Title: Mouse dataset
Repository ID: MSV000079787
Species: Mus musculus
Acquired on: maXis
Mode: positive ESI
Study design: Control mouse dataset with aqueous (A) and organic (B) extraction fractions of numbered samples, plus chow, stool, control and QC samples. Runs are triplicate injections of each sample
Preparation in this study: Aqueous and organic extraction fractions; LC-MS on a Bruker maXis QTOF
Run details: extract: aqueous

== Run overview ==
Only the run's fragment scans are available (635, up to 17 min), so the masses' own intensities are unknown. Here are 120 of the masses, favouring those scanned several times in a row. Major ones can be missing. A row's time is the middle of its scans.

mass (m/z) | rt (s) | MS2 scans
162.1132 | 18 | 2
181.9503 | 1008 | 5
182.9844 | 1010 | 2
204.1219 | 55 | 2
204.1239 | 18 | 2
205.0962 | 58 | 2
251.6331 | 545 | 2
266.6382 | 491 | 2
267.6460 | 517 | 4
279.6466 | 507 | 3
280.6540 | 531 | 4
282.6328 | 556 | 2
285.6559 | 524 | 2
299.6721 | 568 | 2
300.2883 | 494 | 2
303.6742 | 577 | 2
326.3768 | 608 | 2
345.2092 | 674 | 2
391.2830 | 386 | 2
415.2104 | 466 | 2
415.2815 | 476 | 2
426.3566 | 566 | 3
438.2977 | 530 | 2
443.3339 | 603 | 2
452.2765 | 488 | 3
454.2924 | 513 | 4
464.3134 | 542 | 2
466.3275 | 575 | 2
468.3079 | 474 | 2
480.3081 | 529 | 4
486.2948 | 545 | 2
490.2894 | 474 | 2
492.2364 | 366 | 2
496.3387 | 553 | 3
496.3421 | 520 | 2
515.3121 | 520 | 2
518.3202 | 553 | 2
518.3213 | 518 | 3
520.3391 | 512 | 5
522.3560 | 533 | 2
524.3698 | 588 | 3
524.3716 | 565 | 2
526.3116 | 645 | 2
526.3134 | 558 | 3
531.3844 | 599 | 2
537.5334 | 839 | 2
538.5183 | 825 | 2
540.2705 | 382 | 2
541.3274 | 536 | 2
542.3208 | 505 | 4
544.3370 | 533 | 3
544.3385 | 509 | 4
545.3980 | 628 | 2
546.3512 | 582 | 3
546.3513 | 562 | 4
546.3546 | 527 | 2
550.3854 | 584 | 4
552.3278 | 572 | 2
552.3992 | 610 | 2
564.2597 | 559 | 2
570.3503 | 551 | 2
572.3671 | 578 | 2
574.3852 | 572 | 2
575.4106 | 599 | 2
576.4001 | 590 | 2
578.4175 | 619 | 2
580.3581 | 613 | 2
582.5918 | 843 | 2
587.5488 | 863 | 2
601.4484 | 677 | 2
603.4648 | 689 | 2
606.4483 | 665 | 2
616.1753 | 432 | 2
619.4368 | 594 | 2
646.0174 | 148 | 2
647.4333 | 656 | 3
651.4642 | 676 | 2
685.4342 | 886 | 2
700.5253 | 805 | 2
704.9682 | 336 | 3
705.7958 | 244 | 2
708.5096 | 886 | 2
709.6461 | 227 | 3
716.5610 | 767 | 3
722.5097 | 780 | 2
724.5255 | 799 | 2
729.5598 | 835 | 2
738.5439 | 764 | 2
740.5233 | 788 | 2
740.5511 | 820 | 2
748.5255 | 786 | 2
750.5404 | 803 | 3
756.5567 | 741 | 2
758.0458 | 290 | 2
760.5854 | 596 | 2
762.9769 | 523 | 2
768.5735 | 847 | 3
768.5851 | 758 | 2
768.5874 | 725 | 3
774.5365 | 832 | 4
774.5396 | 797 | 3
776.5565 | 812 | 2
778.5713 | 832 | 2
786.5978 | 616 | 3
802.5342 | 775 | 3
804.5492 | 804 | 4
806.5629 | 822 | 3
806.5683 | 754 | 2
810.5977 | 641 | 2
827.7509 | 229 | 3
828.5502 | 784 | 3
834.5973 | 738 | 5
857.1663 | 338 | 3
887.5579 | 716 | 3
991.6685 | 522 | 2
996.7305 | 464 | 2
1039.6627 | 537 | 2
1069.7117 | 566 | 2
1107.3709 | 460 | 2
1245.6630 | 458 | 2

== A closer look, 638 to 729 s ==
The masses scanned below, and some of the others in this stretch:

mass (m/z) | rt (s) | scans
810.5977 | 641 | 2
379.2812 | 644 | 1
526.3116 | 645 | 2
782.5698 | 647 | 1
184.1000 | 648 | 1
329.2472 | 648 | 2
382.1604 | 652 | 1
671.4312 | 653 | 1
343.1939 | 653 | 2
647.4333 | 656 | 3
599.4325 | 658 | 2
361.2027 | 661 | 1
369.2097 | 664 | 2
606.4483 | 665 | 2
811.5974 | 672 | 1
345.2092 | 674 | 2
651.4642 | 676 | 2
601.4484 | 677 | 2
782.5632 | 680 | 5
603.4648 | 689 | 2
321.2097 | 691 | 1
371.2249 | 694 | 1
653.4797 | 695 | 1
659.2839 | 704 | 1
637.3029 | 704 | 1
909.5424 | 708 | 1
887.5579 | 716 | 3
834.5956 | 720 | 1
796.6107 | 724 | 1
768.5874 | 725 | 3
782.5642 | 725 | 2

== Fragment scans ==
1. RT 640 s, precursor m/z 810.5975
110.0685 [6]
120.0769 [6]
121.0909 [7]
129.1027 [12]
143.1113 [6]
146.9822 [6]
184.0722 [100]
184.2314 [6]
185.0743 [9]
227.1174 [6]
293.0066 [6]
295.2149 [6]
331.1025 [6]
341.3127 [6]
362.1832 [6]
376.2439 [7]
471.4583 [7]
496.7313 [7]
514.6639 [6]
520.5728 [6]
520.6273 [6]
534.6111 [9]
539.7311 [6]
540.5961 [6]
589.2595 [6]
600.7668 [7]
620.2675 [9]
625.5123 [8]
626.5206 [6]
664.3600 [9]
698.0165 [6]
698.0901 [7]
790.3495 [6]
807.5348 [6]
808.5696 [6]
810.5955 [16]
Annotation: Likely the lipid PC 38:4 (C46H84NO8P, [M+H]+). Confidence 0.81.
Peak formulas, by exact mass: 810.5955 C46H85NO8P+ (precursor); 625.5123 C34H74O7P+; 471.4583 C33H59O+

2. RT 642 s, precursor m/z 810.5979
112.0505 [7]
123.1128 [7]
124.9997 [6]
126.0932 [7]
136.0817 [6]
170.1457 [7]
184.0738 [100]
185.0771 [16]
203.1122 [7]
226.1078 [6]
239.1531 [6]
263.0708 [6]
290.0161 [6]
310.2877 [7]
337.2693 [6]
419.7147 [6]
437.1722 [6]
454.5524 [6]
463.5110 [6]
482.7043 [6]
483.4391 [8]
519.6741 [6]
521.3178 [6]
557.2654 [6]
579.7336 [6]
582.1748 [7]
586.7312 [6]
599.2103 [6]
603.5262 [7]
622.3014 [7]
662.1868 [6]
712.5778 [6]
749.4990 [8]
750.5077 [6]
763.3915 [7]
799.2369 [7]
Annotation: Lipid: PC 38:4 (C46H84NO8P, [M+H]+). Sum composition; the individual chains are not resolved.
Peak formulas, by exact mass: 712.5778 C45H79NO3P+; 483.4391 C30H59O4+; 263.0708 C17H11O3+; 226.1078 C11H16NO4+; 124.9997 C2H6O4P+

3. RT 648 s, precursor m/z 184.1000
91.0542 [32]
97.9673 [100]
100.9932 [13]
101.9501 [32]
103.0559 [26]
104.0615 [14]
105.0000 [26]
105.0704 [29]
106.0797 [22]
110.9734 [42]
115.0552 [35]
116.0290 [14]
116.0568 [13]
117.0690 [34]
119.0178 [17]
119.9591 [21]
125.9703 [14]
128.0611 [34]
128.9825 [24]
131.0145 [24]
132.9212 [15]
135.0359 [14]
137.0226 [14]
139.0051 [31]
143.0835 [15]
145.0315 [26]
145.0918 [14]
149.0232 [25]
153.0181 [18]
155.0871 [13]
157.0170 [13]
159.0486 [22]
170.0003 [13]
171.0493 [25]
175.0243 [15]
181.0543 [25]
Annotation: By mass alone: 115.0552 C9H7+. No confident formula. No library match.

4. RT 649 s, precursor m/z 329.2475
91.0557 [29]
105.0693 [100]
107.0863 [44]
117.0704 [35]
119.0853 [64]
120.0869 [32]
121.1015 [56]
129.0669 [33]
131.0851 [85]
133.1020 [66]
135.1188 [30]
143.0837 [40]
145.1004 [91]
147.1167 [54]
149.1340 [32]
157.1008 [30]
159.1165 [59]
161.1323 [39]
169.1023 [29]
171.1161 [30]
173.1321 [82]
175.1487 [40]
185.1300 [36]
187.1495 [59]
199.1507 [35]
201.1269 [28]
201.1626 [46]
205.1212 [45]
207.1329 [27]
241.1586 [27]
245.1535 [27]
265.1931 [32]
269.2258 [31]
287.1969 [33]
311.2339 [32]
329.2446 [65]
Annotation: Ion formula C22H33O2+; adduct and structure open. Confidence 1.00.
Peak formulas, by exact mass: 329.2446 C22H33O2+ (precursor); 269.2258 C20H29+ (loss of C2H4O2); 265.1931 C20H25+; 245.1535 C16H21O2+ (loss of C6H12); 241.1586 C17H21O+ (loss of C5H12O); 205.1212 C13H17O2+; 201.1626 C15H21+; 201.1269 C14H17O+; 175.1487 C13H19+; 173.1321 C13H17+; 171.1161 C13H15+; 161.1323 C12H17+; 159.1165 C12H15+; 157.1008 C12H13+; 147.1167 C11H15+; 145.1004 C11H13+; 133.1020 C10H13+; 131.0851 C10H11+; 121.1015 C9H13+; 119.0853 C9H11+; 117.0704 C9H9+; 107.0863 C8H11+; 105.0693 C8H9+

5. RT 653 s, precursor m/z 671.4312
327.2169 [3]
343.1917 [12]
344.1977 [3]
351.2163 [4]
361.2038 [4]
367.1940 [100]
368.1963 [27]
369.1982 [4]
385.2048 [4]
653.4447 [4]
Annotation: No confident formula. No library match.

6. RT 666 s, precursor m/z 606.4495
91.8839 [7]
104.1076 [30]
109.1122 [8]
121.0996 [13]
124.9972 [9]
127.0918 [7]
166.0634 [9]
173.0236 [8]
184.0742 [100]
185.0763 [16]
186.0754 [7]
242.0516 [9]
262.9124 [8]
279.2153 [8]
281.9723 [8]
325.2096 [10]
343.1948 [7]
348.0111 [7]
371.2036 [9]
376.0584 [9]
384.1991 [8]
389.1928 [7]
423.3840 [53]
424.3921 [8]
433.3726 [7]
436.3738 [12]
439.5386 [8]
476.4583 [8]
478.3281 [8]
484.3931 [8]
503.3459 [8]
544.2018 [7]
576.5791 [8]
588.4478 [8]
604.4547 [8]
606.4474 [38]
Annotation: Fragments are those of a lysophosphatidylcholine. Mass fits LPC 24:1, C32H64NO7P, as [M+H]+.
Peak formulas, by exact mass: 606.4474 C32H65NO7P+ (precursor); 503.3459 C27H52O6P+; 484.3931 C28H55NO3P+; 478.3281 C24H49NO6P+; 424.3921 C30H50N+; 423.3840 C27H51O3+; 186.0754 C8H12NO4+; 166.0634 C5H13NO3P+; 104.1076 C5H14NO+

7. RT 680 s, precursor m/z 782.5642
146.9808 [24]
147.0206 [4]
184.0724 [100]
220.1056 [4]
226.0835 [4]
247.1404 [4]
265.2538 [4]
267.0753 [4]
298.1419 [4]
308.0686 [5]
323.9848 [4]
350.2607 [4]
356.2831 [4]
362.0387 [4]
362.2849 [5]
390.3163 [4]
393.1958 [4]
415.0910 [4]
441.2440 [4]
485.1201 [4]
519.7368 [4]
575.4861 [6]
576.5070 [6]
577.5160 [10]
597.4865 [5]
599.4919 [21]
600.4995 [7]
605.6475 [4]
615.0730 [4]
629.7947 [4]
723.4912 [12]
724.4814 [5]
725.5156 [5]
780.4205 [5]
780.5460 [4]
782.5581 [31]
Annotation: Ion C44H81NO8P+, likely [M+H]+ of C44H80NO8P; structure open. Confidence 0.89. Likely class: Glycerophospholipids.
Peak formulas, by exact mass: 725.5156 C41H74O8P+ (loss of C3H7N); 723.4912 C41H72O8P+ (loss of C3H9N); 600.4995 C38H66NO4+; 577.5160 C37H69O4+; 576.5070 C33H71NO4P+; 390.3163 C28H40N+; 362.2849 C26H36N+; 265.2538 C18H33O+; 226.0835 C7H17NO5P+; 147.0206 C5H8O3P+

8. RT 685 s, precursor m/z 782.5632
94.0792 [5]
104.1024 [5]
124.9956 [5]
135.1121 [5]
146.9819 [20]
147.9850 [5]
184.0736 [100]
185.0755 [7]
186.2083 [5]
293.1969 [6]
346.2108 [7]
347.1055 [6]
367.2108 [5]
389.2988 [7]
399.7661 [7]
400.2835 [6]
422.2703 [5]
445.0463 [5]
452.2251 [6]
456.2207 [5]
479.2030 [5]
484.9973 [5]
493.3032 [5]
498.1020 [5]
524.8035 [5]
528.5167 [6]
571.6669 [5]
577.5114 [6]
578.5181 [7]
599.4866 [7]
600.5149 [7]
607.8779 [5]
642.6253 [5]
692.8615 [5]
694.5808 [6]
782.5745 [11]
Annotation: Ion C44H81NO8P+, likely [M+H]+ of C44H80NO8P; structure open. Confidence 0.81. Likely class: Glycerophospholipids.
Peak formulas, by exact mass: 782.5745 C44H81NO8P+ (precursor); 528.5167 C36H66NO+; 422.2703 C27H36NO3+; 346.2108 C17H33NO4P+

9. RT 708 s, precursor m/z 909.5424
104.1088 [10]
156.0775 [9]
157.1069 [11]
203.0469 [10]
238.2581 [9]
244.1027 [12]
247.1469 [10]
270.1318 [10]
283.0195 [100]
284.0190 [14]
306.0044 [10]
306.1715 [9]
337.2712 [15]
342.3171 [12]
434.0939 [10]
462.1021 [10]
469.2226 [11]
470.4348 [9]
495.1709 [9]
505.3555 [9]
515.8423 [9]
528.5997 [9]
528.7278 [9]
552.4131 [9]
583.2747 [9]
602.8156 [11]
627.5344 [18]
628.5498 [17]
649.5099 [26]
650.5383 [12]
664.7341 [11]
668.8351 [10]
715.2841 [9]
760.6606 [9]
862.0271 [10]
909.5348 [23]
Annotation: A weak lead: PI 38:4, C47H83O13P, [M+Na]+. Confidence 0.63.

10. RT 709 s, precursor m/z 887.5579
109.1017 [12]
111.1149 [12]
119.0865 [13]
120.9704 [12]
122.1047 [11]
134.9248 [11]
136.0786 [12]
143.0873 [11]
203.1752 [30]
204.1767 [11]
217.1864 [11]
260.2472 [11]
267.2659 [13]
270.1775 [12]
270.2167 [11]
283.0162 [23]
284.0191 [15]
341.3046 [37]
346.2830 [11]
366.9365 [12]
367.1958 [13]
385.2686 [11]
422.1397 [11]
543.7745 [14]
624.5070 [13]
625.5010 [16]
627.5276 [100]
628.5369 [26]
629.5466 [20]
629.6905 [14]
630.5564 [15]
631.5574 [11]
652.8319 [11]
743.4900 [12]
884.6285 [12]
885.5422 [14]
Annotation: A weak lead: PI 38:4, C47H83O13P, [M+H]+. Confidence 0.59.
Peak formulas, by exact mass: 630.5564 C41H74O4+•; 629.5466 C41H73O4+; 385.2686 C18H42O6P+; 367.1958 C16H31O9+; 341.3046 C21H41O3+; 283.0162 C15H8O4P+; 267.2659 C18H35O+; 119.0865 C9H11+; 109.1017 C8H13+

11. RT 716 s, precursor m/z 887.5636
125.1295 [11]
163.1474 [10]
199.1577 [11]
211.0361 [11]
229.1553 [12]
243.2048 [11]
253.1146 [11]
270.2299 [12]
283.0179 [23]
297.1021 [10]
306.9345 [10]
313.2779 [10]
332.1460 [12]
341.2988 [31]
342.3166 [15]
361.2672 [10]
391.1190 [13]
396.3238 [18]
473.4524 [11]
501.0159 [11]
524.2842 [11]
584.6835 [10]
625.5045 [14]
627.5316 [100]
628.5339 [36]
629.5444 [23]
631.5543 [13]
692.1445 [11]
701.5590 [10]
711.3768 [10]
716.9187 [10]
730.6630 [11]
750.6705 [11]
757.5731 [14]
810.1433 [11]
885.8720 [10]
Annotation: Likely the lipid PI 38:4 (C47H83O13P, [M+H]+). Confidence 0.76.
Peak formulas, by exact mass: 757.5731 C43H82O8P+; 627.5316 C41H71O4+; 625.5045 C37H69O7+; 473.4524 C29H61O4+; 391.1190 C23H19O6+; 332.1460 C15H24O8+•; 211.0361 C6H12O6P+; 163.1474 C12H19+

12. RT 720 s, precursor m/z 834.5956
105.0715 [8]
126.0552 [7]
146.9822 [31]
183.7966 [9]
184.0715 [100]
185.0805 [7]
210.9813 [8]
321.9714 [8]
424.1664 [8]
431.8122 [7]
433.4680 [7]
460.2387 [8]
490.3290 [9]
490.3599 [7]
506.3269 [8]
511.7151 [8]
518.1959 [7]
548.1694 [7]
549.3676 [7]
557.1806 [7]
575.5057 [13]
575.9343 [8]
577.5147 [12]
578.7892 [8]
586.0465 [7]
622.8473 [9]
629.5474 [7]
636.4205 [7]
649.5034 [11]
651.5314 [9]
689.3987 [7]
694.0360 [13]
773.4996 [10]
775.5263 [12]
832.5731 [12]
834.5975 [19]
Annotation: A weak lead: PC 40:6, C48H84NO8P, [M+H]+. Confidence 0.60.
Peak formulas, by exact mass: 834.5975 C48H85NO8P+ (precursor); 775.5263 C45H76O8P+ (loss of C3H9N); 629.5474 C41H73O4+; 577.5147 C37H69O4+; 549.3676 C32H54O5P+; 506.3269 C25H49NO7P+; 490.3290 C25H49NO6P+; 185.0805 C9H13O4+; 126.0552 C6H8NO2+

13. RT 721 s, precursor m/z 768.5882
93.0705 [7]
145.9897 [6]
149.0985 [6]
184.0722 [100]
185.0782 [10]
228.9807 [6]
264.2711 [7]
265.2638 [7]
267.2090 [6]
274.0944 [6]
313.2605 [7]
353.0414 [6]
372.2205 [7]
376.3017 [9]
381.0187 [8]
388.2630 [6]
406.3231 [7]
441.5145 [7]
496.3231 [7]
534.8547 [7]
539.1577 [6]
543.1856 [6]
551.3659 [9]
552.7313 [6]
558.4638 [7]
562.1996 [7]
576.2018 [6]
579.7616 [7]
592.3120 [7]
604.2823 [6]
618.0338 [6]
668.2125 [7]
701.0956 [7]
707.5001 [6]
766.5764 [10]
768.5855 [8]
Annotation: Level 3: PC O-36:4 | C44H82NO7P | [M+H]+.
Peak formulas, by exact mass: 768.5855 C44H83NO7P+ (precursor); 558.4638 C32H65NO4P+; 376.3017 C27H38N+; 93.0705 C7H9+

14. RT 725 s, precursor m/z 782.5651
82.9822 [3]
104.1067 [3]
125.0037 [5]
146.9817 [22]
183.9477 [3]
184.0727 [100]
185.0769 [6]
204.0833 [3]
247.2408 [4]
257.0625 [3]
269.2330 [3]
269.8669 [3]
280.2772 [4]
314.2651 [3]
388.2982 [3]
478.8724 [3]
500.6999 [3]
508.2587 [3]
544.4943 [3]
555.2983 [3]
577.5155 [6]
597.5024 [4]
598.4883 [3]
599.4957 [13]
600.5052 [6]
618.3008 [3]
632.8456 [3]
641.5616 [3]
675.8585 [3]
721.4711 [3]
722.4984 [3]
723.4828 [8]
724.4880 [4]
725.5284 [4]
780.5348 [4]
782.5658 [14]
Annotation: Ion formula C42H82NNaO8P+; adduct and structure open. Confidence 0.97. Likely class: Glycerophospholipids.
Peak formulas, by exact mass: 782.5658 C42H82NNaO8P+ (precursor); 600.5052 C33H72NNaO4P+; 146.9817 C2H5NaO4P+

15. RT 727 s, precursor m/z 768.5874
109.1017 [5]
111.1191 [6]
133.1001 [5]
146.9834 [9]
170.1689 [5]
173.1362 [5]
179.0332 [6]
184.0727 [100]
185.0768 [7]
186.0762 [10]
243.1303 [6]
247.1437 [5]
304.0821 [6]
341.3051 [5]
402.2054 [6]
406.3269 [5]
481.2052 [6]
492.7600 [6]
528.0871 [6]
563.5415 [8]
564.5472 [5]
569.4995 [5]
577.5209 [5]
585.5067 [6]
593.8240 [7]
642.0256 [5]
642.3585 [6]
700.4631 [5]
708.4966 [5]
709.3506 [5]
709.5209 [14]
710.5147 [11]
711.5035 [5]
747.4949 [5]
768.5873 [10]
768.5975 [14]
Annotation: Ion formula probably C44H83NO7P+. Confidence 0.76.
Peak formulas, by exact mass: 768.5975 C44H83NO7P+ (precursor); 768.5873 C44H83NO7P+ (precursor); 710.5147 C40H73NO7P+ (loss of C4H10); 709.5209 C41H74O7P+ (loss of C3H9N); 577.5209 C37H69O4+; 564.5472 C40H70N+; 341.3051 C21H41O3+; 247.1437 C12H24O3P+; 179.0332 C9H7O4+; 146.9834 C4H4O4P+; 133.1001 C10H13+; 109.1017 C8H13+

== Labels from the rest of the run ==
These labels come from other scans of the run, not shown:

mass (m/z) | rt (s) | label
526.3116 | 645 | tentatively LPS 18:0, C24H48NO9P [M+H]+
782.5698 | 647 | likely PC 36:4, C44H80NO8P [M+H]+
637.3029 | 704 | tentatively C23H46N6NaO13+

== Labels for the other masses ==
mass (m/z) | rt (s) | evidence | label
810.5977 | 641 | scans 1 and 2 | likely PC 38:4, C46H84NO8P [M+H]+
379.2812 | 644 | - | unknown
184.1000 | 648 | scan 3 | unknown
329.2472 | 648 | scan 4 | C22H33O2+
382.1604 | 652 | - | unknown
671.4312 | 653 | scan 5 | unknown
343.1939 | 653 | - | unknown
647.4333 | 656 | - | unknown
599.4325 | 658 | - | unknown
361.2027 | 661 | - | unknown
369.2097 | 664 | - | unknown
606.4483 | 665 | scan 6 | LPC 24:1, C32H64NO7P [M+H]+
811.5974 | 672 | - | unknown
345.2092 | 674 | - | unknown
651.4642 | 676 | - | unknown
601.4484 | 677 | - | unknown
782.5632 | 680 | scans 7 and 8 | probably C44H80NO8P [M+H]+
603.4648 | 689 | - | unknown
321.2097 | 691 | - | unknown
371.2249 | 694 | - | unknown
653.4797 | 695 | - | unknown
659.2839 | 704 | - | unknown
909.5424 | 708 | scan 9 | tentatively PI 38:4, C47H83O13P [M+Na]+
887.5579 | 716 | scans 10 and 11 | likely PI 38:4, C47H83O13P [M+H]+
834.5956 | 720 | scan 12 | tentatively PC 40:6, C48H84NO8P [M+H]+
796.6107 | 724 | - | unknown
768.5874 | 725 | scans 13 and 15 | PC O-36:4, C44H82NO7P [M+H]+
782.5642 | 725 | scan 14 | C42H82NNaO8P+